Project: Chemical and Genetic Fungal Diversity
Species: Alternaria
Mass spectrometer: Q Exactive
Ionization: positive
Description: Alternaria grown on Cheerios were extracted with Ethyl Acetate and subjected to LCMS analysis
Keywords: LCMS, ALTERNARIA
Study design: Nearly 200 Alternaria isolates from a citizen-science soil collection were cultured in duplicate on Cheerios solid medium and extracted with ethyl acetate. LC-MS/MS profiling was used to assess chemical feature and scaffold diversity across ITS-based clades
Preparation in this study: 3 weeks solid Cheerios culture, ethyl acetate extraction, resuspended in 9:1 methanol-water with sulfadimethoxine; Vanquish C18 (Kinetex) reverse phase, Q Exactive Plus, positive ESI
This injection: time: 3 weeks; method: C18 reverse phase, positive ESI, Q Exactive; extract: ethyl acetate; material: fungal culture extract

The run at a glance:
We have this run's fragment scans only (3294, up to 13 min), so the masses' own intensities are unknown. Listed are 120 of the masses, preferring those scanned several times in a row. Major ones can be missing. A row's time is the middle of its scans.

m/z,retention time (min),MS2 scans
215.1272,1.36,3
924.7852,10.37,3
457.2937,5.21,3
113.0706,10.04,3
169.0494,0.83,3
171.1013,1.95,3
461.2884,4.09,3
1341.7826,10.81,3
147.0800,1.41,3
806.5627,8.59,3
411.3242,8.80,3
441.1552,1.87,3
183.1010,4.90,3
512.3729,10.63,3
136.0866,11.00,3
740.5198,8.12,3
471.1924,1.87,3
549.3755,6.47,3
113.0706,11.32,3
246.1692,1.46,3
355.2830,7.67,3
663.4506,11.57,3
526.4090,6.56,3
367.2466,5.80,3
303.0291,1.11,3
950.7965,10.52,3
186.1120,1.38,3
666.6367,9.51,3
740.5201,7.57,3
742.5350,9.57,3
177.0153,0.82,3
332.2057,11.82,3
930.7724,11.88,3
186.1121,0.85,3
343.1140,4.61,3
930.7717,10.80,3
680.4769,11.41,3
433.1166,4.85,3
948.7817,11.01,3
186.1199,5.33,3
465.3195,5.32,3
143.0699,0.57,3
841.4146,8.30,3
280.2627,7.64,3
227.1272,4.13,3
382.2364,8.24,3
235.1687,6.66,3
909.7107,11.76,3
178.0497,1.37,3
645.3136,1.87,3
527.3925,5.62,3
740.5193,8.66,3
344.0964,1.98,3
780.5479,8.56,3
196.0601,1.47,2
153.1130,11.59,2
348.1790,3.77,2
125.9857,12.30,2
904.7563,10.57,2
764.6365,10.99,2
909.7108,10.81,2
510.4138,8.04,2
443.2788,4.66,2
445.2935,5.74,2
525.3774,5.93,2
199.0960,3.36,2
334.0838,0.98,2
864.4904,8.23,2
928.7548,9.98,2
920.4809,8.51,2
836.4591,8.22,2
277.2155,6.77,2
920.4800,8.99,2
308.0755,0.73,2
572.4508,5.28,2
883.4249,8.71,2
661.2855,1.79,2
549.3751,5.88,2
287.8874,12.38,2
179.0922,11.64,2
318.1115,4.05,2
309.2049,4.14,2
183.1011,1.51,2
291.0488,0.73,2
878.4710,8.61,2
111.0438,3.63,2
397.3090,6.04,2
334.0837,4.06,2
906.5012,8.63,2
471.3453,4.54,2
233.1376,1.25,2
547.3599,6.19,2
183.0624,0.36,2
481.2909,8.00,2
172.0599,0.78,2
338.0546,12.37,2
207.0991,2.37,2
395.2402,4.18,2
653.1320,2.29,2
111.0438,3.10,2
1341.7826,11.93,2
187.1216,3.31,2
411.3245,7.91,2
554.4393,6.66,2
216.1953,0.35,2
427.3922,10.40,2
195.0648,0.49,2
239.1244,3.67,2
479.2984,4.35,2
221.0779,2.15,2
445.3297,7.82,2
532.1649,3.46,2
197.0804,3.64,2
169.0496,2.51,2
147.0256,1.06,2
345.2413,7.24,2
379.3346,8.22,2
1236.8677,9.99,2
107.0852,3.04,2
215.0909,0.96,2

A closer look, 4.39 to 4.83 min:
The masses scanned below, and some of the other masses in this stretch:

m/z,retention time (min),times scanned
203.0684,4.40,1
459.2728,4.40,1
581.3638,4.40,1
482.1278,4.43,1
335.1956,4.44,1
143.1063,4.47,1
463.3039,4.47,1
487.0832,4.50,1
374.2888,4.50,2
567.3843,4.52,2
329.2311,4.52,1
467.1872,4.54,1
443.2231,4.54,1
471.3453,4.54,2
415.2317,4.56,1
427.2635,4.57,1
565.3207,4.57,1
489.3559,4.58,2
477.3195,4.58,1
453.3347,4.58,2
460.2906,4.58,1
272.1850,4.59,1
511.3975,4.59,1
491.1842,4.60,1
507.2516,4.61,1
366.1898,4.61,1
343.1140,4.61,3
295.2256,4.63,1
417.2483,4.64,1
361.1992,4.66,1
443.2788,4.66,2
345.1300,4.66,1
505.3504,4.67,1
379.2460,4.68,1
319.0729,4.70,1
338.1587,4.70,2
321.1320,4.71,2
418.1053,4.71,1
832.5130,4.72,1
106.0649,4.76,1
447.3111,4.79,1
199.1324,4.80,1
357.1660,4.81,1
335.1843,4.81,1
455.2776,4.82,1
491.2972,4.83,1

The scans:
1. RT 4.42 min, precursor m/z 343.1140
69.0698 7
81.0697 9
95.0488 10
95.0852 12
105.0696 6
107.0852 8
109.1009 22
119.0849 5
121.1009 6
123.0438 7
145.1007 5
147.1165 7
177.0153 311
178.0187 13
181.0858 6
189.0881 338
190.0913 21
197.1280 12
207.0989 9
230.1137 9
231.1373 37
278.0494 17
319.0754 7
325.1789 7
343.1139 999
C17H20NaO6+; most likely C17H20O6 as [M+Na]+. No structure assigned. (p = 0.99).
Peak formulas, by exact mass: m/z 109.1009 C8H13+; m/z 177.0153 C7H6NaO4+; m/z 189.0881 C10H14NaO2+; m/z 231.1373 C15H19O2+; m/z 343.1139 C17H20NaO6+ (precursor)

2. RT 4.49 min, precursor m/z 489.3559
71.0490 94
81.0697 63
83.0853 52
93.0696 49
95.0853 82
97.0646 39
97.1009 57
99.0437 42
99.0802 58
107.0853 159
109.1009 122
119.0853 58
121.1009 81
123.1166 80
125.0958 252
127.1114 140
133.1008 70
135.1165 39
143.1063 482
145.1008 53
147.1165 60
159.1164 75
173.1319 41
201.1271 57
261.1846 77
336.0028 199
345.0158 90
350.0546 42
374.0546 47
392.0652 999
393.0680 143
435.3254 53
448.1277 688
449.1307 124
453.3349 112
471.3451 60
The ion is C30H49O5+. Some main peaks are unassigned, so the spectrum may be mixed.

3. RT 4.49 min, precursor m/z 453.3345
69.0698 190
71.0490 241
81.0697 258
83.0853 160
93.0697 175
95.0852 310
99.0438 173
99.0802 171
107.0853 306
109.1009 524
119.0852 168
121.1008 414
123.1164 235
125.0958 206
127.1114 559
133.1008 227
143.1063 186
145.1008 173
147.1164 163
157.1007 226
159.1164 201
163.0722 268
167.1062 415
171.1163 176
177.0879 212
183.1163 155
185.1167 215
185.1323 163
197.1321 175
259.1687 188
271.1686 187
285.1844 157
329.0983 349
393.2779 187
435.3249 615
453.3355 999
The ion is C30H45O3+. (p = 0.99).
Peak formulas, by exact mass: m/z 69.0698 C5H9+; m/z 71.0490 C4H7O+; m/z 81.0697 C6H9+; m/z 83.0853 C6H11+; m/z 93.0697 C7H9+; m/z 95.0852 C7H11+; m/z 99.0438 C5H7O2+; m/z 99.0802 C6H11O+; m/z 107.0853 C8H11+; m/z 109.1009 C8H13+; m/z 119.0852 C9H11+; m/z 123.1164 C9H15+; m/z 125.0958 C8H13O+; m/z 127.1114 C8H15O+; m/z 133.1008 C10H13+; m/z 143.1063 C8H15O2+; m/z 145.1008 C11H13+; m/z 147.1164 C11H15+; m/z 157.1007 C12H13+; m/z 159.1164 C12H15+; m/z 167.1062 C10H15O2+; m/z 171.1163 C13H15+; m/z 183.1163 C14H15+; m/z 185.1167 C10H17O3+; m/z 185.1323 C14H17+; m/z 197.1321 C15H17+; m/z 259.1687 C17H23O2+; m/z 271.1686 C18H23O2+; m/z 285.1844 C19H25O2+; m/z 393.2779 C27H37O2+ (C3H8O lost); m/z 435.3249 C30H43O2+ (H2O lost); m/z 453.3355 C30H45O3+ (precursor)

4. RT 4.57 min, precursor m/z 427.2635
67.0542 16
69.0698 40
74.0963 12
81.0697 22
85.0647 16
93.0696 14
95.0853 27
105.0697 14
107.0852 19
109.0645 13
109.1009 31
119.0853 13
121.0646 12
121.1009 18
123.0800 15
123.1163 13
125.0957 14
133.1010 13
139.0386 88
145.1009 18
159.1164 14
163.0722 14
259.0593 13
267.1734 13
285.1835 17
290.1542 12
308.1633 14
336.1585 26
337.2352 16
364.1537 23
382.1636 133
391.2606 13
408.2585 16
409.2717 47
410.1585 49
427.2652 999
Low-mass fragments fit 159.1164 C12H15+, 145.1009 C11H13+, 139.0386 C7H7O3+, 133.1010 C10H13+, 125.0957 C8H13O+, 123.1163 C9H15+, 123.0800 C8H11O+, 121.0646 C8H9O+, 119.0853 C9H11+, 109.1009 C8H13+, 109.0645 C7H9O+, 107.0852 C8H11+, 105.0697 C8H9+, 95.0853 C7H11+, 93.0696 C7H9+, 85.0647 C5H9O+, 81.0697 C6H9+, 74.0963 C4H12N+, 69.0698 C5H9+, 67.0542 C5H7+.

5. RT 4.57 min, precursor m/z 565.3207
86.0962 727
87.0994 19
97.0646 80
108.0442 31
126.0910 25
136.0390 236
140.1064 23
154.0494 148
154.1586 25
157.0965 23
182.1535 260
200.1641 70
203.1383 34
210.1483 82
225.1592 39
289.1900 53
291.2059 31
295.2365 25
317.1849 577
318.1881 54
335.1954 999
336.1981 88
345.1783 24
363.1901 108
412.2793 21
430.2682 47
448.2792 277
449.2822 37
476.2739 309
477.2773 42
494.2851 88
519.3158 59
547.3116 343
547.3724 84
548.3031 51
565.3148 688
Formula candidates: C28H45N4O8+, score 0.64. The first would be C28H44N4O8 as [M+H]+. Under C28H45N4O8+: fragments: 547.3116 C28H43N4O7+, 519.3158 C27H43N4O6+, 494.2851 C25H40N3O7+, 476.2739 C25H38N3O6+, 448.2792 C24H38N3O5+, 430.2682 C24H36N3O4+, 363.1901 C19H27N2O5+, 335.1954 C18H27N2O4+, 317.1849 C18H25N2O3+, 289.1900 C17H25N2O2+, 210.1483 C12H20NO2+, 200.1641 C11H22NO2+, 182.1535 C11H20NO+, 154.0494 C7H8NO3+, 136.0390 C7H6NO2+, 97.0646 C6H9O+, 86.0962 C5H12N+. Mass differences fit H2O to 547.3116.

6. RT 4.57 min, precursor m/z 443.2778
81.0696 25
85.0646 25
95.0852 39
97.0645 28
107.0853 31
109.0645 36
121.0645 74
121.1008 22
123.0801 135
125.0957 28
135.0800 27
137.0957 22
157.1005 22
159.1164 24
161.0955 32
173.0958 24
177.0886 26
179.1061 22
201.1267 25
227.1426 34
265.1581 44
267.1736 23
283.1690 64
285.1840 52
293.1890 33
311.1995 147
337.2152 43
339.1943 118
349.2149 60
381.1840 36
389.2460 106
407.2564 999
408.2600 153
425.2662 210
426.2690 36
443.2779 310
The ion is C27H39O5+. (p = 1.00).
Peak formulas, by exact mass: m/z 121.0645 C8H9O+; m/z 123.0801 C8H11O+; m/z 265.1581 C19H21O+; m/z 283.1690 C19H23O2+; m/z 285.1840 C19H25O2+; m/z 311.1995 C21H27O2+; m/z 337.2152 C23H29O2+; m/z 339.1943 C22H27O3+; m/z 349.2149 C24H29O2+; m/z 389.2460 C27H33O2+ (3 H2O lost); m/z 407.2564 C27H35O3+ (2 H2O lost); m/z 425.2662 C27H37O4+ (H2O lost); m/z 443.2779 C27H39O5+ (precursor)

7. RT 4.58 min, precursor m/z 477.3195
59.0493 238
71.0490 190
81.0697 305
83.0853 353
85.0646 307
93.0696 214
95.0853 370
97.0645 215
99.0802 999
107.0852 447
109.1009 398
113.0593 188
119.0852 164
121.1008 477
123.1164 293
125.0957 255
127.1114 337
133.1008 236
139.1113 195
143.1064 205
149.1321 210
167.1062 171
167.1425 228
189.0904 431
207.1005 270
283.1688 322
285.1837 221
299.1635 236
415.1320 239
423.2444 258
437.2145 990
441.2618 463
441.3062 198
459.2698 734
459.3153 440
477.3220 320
Best ion formula, uncertain: C28H45O6+. (p = 0.78).
Peak formulas, by exact mass: m/z 59.0493 C3H7O+; m/z 71.0490 C4H7O+; m/z 81.0697 C6H9+; m/z 83.0853 C6H11+; m/z 85.0646 C5H9O+; m/z 93.0696 C7H9+; m/z 95.0853 C7H11+; m/z 97.0645 C6H9O+; m/z 99.0802 C6H11O+; m/z 107.0852 C8H11+; m/z 109.1009 C8H13+; m/z 113.0593 C6H9O2+; m/z 119.0852 C9H11+; m/z 123.1164 C9H15+; m/z 125.0957 C8H13O+; m/z 127.1114 C8H15O+; m/z 133.1008 C10H13+; m/z 139.1113 C9H15O+; m/z 143.1064 C8H15O2+; m/z 149.1321 C11H17+; m/z 167.1062 C10H15O2+; m/z 167.1425 C11H19O+; m/z 189.0904 C12H13O2+; m/z 207.1005 C12H15O3+; m/z 285.1837 C19H25O2+; m/z 477.3220 C28H45O6+ (precursor)

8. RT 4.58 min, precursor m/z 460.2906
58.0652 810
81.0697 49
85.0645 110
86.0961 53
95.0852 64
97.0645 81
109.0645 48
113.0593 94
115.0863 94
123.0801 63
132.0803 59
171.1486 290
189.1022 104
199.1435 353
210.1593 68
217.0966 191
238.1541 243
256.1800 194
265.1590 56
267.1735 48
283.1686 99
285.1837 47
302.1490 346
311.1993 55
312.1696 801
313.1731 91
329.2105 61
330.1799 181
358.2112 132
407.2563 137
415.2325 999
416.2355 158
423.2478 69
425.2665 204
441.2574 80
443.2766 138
Formula candidates: C24H38N5O4+, score 0.23. Mass differences fit C2H7N to 415.2325. Low-mass fragments fit 171.1486 C9H19N2O+, 132.0803 C9H10N+, 123.0801 C8H11O+, 115.0863 C5H11N2O+, 113.0593 C6H9O2+, 97.0645 C6H9O+, 95.0852 C7H11+, 86.0961 C5H12N+, 85.0645 C5H9O+, 58.0652 C3H8N+.

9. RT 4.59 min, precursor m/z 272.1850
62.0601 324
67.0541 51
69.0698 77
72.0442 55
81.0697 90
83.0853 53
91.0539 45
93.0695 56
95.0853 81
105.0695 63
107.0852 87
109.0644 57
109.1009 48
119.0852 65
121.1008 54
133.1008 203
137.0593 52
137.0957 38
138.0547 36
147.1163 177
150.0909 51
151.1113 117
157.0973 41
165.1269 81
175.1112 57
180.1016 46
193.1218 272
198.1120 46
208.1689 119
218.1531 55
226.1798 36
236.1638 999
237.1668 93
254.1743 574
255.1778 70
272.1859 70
Tentatively the lipid NAE 12:2;O2 (C14H25NO4, [M+H]+). (p = 0.52).
Peak formulas, by exact mass: m/z 62.0601 C2H8NO+; m/z 67.0541 C5H7+; m/z 69.0698 C5H9+; m/z 72.0442 C3H6NO+; m/z 81.0697 C6H9+; m/z 83.0853 C6H11+; m/z 91.0539 C7H7+; m/z 93.0695 C7H9+; m/z 95.0853 C7H11+; m/z 105.0695 C8H9+; m/z 107.0852 C8H11+; m/z 109.0644 C7H9O+; m/z 109.1009 C8H13+; m/z 119.0852 C9H11+; m/z 133.1008 C10H13+; m/z 137.0593 C8H9O2+; m/z 147.1163 C11H15+; m/z 151.1113 C10H15O+; m/z 165.1269 C11H17O+; m/z 175.1112 C12H15O+; m/z 193.1218 C12H17O2+; m/z 198.1120 C10H16NO3+ (C4H10O lost); m/z 208.1689 C13H22NO+ (CH2O2 + H2O lost); m/z 218.1531 C14H20NO+ (3 H2O lost); m/z 236.1638 C14H22NO2+ (2 H2O lost); m/z 254.1743 C14H24NO3+ (H2O lost); m/z 272.1859 C14H26NO4+ (precursor)

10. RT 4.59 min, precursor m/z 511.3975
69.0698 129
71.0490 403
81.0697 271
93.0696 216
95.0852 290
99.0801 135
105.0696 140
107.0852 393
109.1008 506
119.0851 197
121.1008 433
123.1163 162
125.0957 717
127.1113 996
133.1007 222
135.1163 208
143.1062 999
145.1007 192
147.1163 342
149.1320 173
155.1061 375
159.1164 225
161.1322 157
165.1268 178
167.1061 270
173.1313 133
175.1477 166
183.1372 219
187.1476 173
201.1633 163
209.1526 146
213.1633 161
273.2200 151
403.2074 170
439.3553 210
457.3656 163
C30H55O6+; most likely C30H54O6 as [M+H]+. No structure assigned. (p = 0.90).
Peak formulas, by exact mass: m/z 69.0698 C5H9+; m/z 71.0490 C4H7O+; m/z 81.0697 C6H9+; m/z 93.0696 C7H9+; m/z 95.0852 C7H11+; m/z 99.0801 C6H11O+; m/z 105.0696 C8H9+; m/z 107.0852 C8H11+; m/z 109.1008 C8H13+; m/z 119.0851 C9H11+; m/z 123.1163 C9H15+; m/z 125.0957 C8H13O+; m/z 127.1113 C8H15O+; m/z 133.1007 C10H13+; m/z 135.1163 C10H15+; m/z 143.1062 C8H15O2+; m/z 145.1007 C11H13+; m/z 147.1163 C11H15+; m/z 149.1320 C11H17+; m/z 155.1061 C9H15O2+; m/z 159.1164 C12H15+; m/z 161.1322 C12H17+; m/z 165.1268 C11H17O+; m/z 167.1061 C10H15O2+; m/z 173.1313 C13H17+; m/z 175.1477 C13H19+; m/z 183.1372 C11H19O2+; m/z 187.1476 C14H19+; m/z 201.1633 C15H21+; m/z 209.1526 C13H21O2+; m/z 213.1633 C16H21+; m/z 273.2200 C19H29O+; m/z 439.3553 C30H47O2+; m/z 457.3656 C30H49O3+ (3 H2O lost)

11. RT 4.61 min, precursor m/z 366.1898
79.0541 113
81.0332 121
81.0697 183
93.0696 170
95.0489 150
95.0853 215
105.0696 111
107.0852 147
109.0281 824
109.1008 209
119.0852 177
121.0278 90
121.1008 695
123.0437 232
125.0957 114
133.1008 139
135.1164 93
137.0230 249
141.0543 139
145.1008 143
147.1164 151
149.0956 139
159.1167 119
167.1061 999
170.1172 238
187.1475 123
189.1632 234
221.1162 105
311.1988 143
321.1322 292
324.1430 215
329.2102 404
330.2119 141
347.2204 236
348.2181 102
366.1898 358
The ion is C19H28NO6+. (p = 0.95).
Peak formulas, by exact mass: m/z 79.0541 C6H7+; m/z 81.0332 C5H5O+; m/z 81.0697 C6H9+; m/z 93.0696 C7H9+; m/z 95.0489 C6H7O+; m/z 95.0853 C7H11+; m/z 105.0696 C8H9+; m/z 107.0852 C8H11+; m/z 109.0281 C6H5O2+; m/z 109.1008 C8H13+; m/z 119.0852 C9H11+; m/z 121.0278 C7H5O2+; m/z 123.0437 C7H7O2+; m/z 125.0957 C8H13O+; m/z 133.1008 C10H13+; m/z 135.1164 C10H15+; m/z 137.0230 C7H5O3+; m/z 141.0543 C7H9O3+; m/z 145.1008 C11H13+; m/z 147.1164 C11H15+; m/z 149.0956 C10H13O+; m/z 159.1167 C12H15+; m/z 167.1061 C10H15O2+; m/z 170.1172 C9H16NO2+; m/z 187.1475 C14H19+; m/z 189.1632 C14H21+; m/z 221.1162 C13H17O3+; m/z 321.1322 C17H21O6+ (C2H7N lost); m/z 324.1430 C16H22NO6+ (C3H6 lost); m/z 366.1898 C19H28NO6+ (precursor)

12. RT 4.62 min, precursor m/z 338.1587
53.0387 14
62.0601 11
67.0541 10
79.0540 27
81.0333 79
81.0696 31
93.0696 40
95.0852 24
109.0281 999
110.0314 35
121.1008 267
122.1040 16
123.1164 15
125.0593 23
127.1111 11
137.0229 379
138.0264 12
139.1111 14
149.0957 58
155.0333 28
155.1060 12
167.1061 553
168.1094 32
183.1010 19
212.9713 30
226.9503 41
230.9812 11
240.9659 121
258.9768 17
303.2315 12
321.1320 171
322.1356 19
C17H24NO6+; most likely C17H20O6 as [M+NH4]+. No structure assigned. (p = 0.99).
Peak formulas, by exact mass: m/z 81.0333 C5H5O+; m/z 93.0696 C7H9+; m/z 109.0281 C6H5O2+; m/z 137.0229 C7H5O3+; m/z 149.0957 C10H13O+; m/z 167.1061 C10H15O2+; m/z 321.1320 C17H21O6+ (NH3 lost)

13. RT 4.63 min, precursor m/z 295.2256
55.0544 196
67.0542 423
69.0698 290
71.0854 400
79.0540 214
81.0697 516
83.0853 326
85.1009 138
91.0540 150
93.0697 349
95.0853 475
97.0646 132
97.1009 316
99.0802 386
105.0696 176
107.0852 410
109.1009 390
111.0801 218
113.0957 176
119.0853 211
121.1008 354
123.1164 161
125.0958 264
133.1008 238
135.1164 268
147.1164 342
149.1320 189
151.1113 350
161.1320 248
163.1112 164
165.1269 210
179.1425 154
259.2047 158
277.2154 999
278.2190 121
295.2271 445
The ion is C18H31O3+. (p = 1.00).
Peak formulas, by exact mass: m/z 55.0544 C4H7+; m/z 67.0542 C5H7+; m/z 69.0698 C5H9+; m/z 71.0854 C5H11+; m/z 79.0540 C6H7+; m/z 81.0697 C6H9+; m/z 83.0853 C6H11+; m/z 85.1009 C6H13+; m/z 91.0540 C7H7+; m/z 93.0697 C7H9+; m/z 95.0853 C7H11+; m/z 97.0646 C6H9O+; m/z 97.1009 C7H13+; m/z 99.0802 C6H11O+; m/z 105.0696 C8H9+; m/z 107.0852 C8H11+; m/z 109.1009 C8H13+; m/z 111.0801 C7H11O+; m/z 113.0957 C7H13O+; m/z 119.0853 C9H11+; m/z 123.1164 C9H15+; m/z 125.0958 C8H13O+; m/z 133.1008 C10H13+; m/z 135.1164 C10H15+; m/z 147.1164 C11H15+; m/z 149.1320 C11H17+; m/z 151.1113 C10H15O+; m/z 161.1320 C12H17+; m/z 163.1112 C11H15O+; m/z 165.1269 C11H17O+; m/z 179.1425 C12H19O+; m/z 259.2047 C18H27O+ (2 H2O lost); m/z 277.2154 C18H29O2+ (H2O lost); m/z 295.2271 C18H31O3+ (precursor)

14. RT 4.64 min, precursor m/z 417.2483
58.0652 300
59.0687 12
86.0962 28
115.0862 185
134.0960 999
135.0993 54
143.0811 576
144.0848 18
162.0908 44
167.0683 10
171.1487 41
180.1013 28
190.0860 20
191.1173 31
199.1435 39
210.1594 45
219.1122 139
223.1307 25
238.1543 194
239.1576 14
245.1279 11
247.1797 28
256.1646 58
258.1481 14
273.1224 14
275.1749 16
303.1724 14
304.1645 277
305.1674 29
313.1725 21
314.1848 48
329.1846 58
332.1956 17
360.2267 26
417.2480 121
C22H33N4O4+; most likely C22H32N4O4 as [M+H]+. No structure assigned. (p = 1.00). Class: Carboxylic acids and derivatives.
Candidates for C22H32N4O4 [M+H]+, with the chance of each: CC(C)CC1N=C(O)C(C)N(C)C(=O)CN=C(O)C(Cc2ccccc2)N(C)C1=O: 14%; CC(C)CC1NC(=O)C(Cc2ccccc2)N(C)C(=O)CNC(=O)C(C)N(C)C1=O (in silico): 3%; not listed: 83%
Peak formulas, by exact mass: m/z 58.0652 C3H8N+; m/z 115.0862 C5H11N2O+; m/z 134.0960 C9H12N+; m/z 143.0811 C6H11N2O2+; m/z 162.0908 C10H12NO+; m/z 171.1487 C9H19N2O+; m/z 210.1594 C11H20N3O+; m/z 219.1122 C12H15N2O2+; m/z 238.1543 C12H20N3O2+; m/z 256.1646 C12H22N3O3+; m/z 304.1645 C16H22N3O3+; m/z 314.1848 C18H24N3O2+; m/z 329.1846 C19H25N2O3+ (C3H8N2O lost); m/z 417.2480 C22H33N4O4+ (precursor)

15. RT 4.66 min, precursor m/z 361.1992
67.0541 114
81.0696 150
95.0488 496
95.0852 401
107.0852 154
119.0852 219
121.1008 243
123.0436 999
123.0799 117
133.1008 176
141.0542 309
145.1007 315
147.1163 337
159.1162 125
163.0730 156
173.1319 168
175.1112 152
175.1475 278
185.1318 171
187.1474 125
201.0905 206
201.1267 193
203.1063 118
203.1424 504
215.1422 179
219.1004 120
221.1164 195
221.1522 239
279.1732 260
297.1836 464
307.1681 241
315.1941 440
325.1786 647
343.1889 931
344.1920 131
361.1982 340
The ion is C21H29O5+. (p = 1.00). Class: Prenol lipids.
Peak formulas, by exact mass: m/z 67.0541 C5H7+; m/z 81.0696 C6H9+; m/z 95.0488 C6H7O+; m/z 95.0852 C7H11+; m/z 107.0852 C8H11+; m/z 119.0852 C9H11+; m/z 123.0436 C7H7O2+; m/z 123.0799 C8H11O+; m/z 133.1008 C10H13+; m/z 141.0542 C7H9O3+; m/z 145.1007 C11H13+; m/z 147.1163 C11H15+; m/z 159.1162 C12H15+; m/z 173.1319 C13H17+; m/z 175.1112 C12H15O+; m/z 175.1475 C13H19+; m/z 185.1318 C14H17+; m/z 187.1474 C14H19+; m/z 201.0905 C13H13O2+; m/z 201.1267 C14H17O+; m/z 203.1063 C13H15O2+; m/z 203.1424 C14H19O+; m/z 215.1422 C15H19O+; m/z 219.1004 C13H15O3+; m/z 221.1164 C13H17O3+; m/z 221.1522 C14H21O2+; m/z 279.1732 C20H23O+; m/z 297.1836 C20H25O2+ (CH2O2 + H2O lost); m/z 307.1681 C21H23O2+ (3 H2O lost); m/z 315.1941 C20H27O3+ (CH2O2 lost); m/z 325.1786 C21H25O3+ (2 H2O lost); m/z 343.1889 C21H27O4+ (H2O lost); m/z 361.1982 C21H29O5+ (precursor)

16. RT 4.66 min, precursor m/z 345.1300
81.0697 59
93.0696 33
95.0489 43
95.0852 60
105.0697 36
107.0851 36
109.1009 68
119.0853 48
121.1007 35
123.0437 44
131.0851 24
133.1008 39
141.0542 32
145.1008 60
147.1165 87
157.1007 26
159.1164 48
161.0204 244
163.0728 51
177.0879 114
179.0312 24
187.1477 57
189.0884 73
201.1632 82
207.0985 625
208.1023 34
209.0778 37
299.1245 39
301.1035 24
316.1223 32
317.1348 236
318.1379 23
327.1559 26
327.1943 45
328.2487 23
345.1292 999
C17H22NaO6+; most likely C17H22O6 as [M+Na]+. No structure assigned. (p = 0.97).
Peak formulas, by exact mass: m/z 81.0697 C6H9+; m/z 93.0696 C7H9+; m/z 95.0489 C6H7O+; m/z 95.0852 C7H11+; m/z 105.0697 C8H9+; m/z 107.0851 C8H11+; m/z 109.1009 C8H13+; m/z 119.0853 C9H11+; m/z 123.0437 C7H7O2+; m/z 133.1008 C10H13+; m/z 141.0542 C7H9O3+; m/z 145.1008 C11H13+; m/z 147.1165 C11H15+; m/z 157.1007 C12H13+; m/z 159.1164 C12H15+; m/z 161.0204 C7H6NaO3+; m/z 163.0728 C8H12NaO2+; m/z 177.0879 C9H14NaO2+; m/z 187.1477 C14H19+; m/z 189.0884 C10H14NaO2+; m/z 207.0985 C10H16NaO3+; m/z 209.0778 C9H14NaO4+; m/z 299.1245 C16H20NaO4+ (CH2O2 lost); m/z 317.1348 C16H22NaO5+ (CO lost); m/z 345.1292 C17H22NaO6+ (precursor)

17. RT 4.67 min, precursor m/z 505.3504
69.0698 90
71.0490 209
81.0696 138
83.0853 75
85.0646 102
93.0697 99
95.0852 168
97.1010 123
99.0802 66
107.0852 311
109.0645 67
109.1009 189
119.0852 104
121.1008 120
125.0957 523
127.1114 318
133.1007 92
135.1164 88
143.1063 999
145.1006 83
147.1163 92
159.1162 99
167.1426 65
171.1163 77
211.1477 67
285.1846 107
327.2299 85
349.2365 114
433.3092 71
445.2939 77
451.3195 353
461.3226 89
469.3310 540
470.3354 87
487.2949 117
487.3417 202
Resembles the [M+H-H2O]+ spectrum of Cycloastragenol (CC(C)(O)C1CCC(C)(C2C(O)CC3(C)C4CC(O)C5C(C)(C)C(O)CCC56CC46CCC23C)O1, m/z 473.3625); the precursor differs by +O2. 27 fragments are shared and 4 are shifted. Ion formula C30H49O6+. The scaffold is a hypothesis.
Peak formulas, by exact mass: m/z 69.0698 C5H9+; m/z 71.0490 C4H7O+; m/z 81.0696 C6H9+; m/z 83.0853 C6H11+; m/z 85.0646 C5H9O+; m/z 93.0697 C7H9+; m/z 95.0852 C7H11+; m/z 97.1010 C7H13+; m/z 107.0852 C8H11+; m/z 109.1009 C8H13+; m/z 119.0852 C9H11+; m/z 125.0957 C8H13O+; m/z 127.1114 C8H15O+; m/z 133.1007 C10H13+; m/z 135.1164 C10H15+; m/z 143.1063 C8H15O2+; m/z 145.1006 C11H13+; m/z 147.1163 C11H15+; m/z 159.1162 C12H15+; m/z 171.1163 C13H15+; m/z 451.3195 C30H43O3+ (3 H2O lost); m/z 469.3310 C30H45O4+ (2 H2O lost)

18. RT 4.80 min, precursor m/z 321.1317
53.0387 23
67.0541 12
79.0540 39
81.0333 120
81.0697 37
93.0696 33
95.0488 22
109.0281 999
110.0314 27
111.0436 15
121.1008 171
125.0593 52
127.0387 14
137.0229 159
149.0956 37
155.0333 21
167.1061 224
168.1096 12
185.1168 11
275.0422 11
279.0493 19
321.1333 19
Elutes with scan 12, and together they fit one molecule, C17H20O6, as [M+NH4]+ there and [M+H]+ here. That would make the ion C17H21O6+.
Peak formulas, by exact mass: m/z 81.0333 C5H5O+; m/z 109.0281 C6H5O2+; m/z 125.0593 C7H9O2+; m/z 137.0229 C7H5O3+; m/z 167.1061 C10H15O2+; m/z 321.1333 C17H21O6+ (precursor)

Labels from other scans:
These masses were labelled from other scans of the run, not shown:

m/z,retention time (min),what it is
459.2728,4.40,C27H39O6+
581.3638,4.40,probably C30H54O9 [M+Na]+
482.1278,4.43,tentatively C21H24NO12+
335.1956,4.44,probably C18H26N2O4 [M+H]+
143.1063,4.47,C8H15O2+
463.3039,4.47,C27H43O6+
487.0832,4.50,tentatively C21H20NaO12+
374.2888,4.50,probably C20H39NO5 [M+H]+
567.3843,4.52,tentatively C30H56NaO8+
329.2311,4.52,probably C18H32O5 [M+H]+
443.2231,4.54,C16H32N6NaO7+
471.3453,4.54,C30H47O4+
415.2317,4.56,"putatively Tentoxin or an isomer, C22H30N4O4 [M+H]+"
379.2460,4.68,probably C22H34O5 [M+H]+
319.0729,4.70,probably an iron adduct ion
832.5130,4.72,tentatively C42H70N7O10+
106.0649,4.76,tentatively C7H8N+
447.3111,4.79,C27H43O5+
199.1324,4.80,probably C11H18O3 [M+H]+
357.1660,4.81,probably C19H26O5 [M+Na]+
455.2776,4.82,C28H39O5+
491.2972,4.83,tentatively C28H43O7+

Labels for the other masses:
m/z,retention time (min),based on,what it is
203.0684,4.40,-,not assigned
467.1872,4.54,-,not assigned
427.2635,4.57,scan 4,not assigned
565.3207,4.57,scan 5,not assigned
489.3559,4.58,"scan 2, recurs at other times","probably C30H49O5+ (the spectrum may be mixed) (perhaps background, or a peak's tail)"
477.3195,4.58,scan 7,tentatively C28H45O6+
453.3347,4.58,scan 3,C30H45O3+
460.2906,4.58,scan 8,not assigned
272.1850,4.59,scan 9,"tentatively NAE 12:2;O2, C14H25NO4 [M+H]+"
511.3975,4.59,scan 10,probably C30H54O6 [M+H]+
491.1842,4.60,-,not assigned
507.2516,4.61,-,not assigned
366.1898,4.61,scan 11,C19H28NO6+
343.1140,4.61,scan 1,probably C17H20O6 [M+Na]+
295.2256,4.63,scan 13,C18H31O3+
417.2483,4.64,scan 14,probably C22H32N4O4 [M+H]+
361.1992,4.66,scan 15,C21H29O5+
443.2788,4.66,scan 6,C27H39O5+
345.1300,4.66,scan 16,probably C17H22O6 [M+Na]+
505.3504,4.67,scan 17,C30H49O6+
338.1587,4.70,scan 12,probably C17H20O6 [M+NH4]+
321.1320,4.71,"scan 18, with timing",probably [M+H]+ of the molecule that gives 338.1587 (C17H20O6)
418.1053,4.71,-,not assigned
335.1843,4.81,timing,probably [M+H]+ of the molecule that gives 357.1660 (C19H26O5)

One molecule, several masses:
- At 4.70 min, 2 masses probably come from one molecule, C17H20O6: 338.1587 [M+NH4]+ and 321.1320 [M+H]+.
- At 4.81 min, 2 masses probably come from one molecule, C19H26O5: 357.1660 [M+Na]+ and 335.1843 [M+H]+.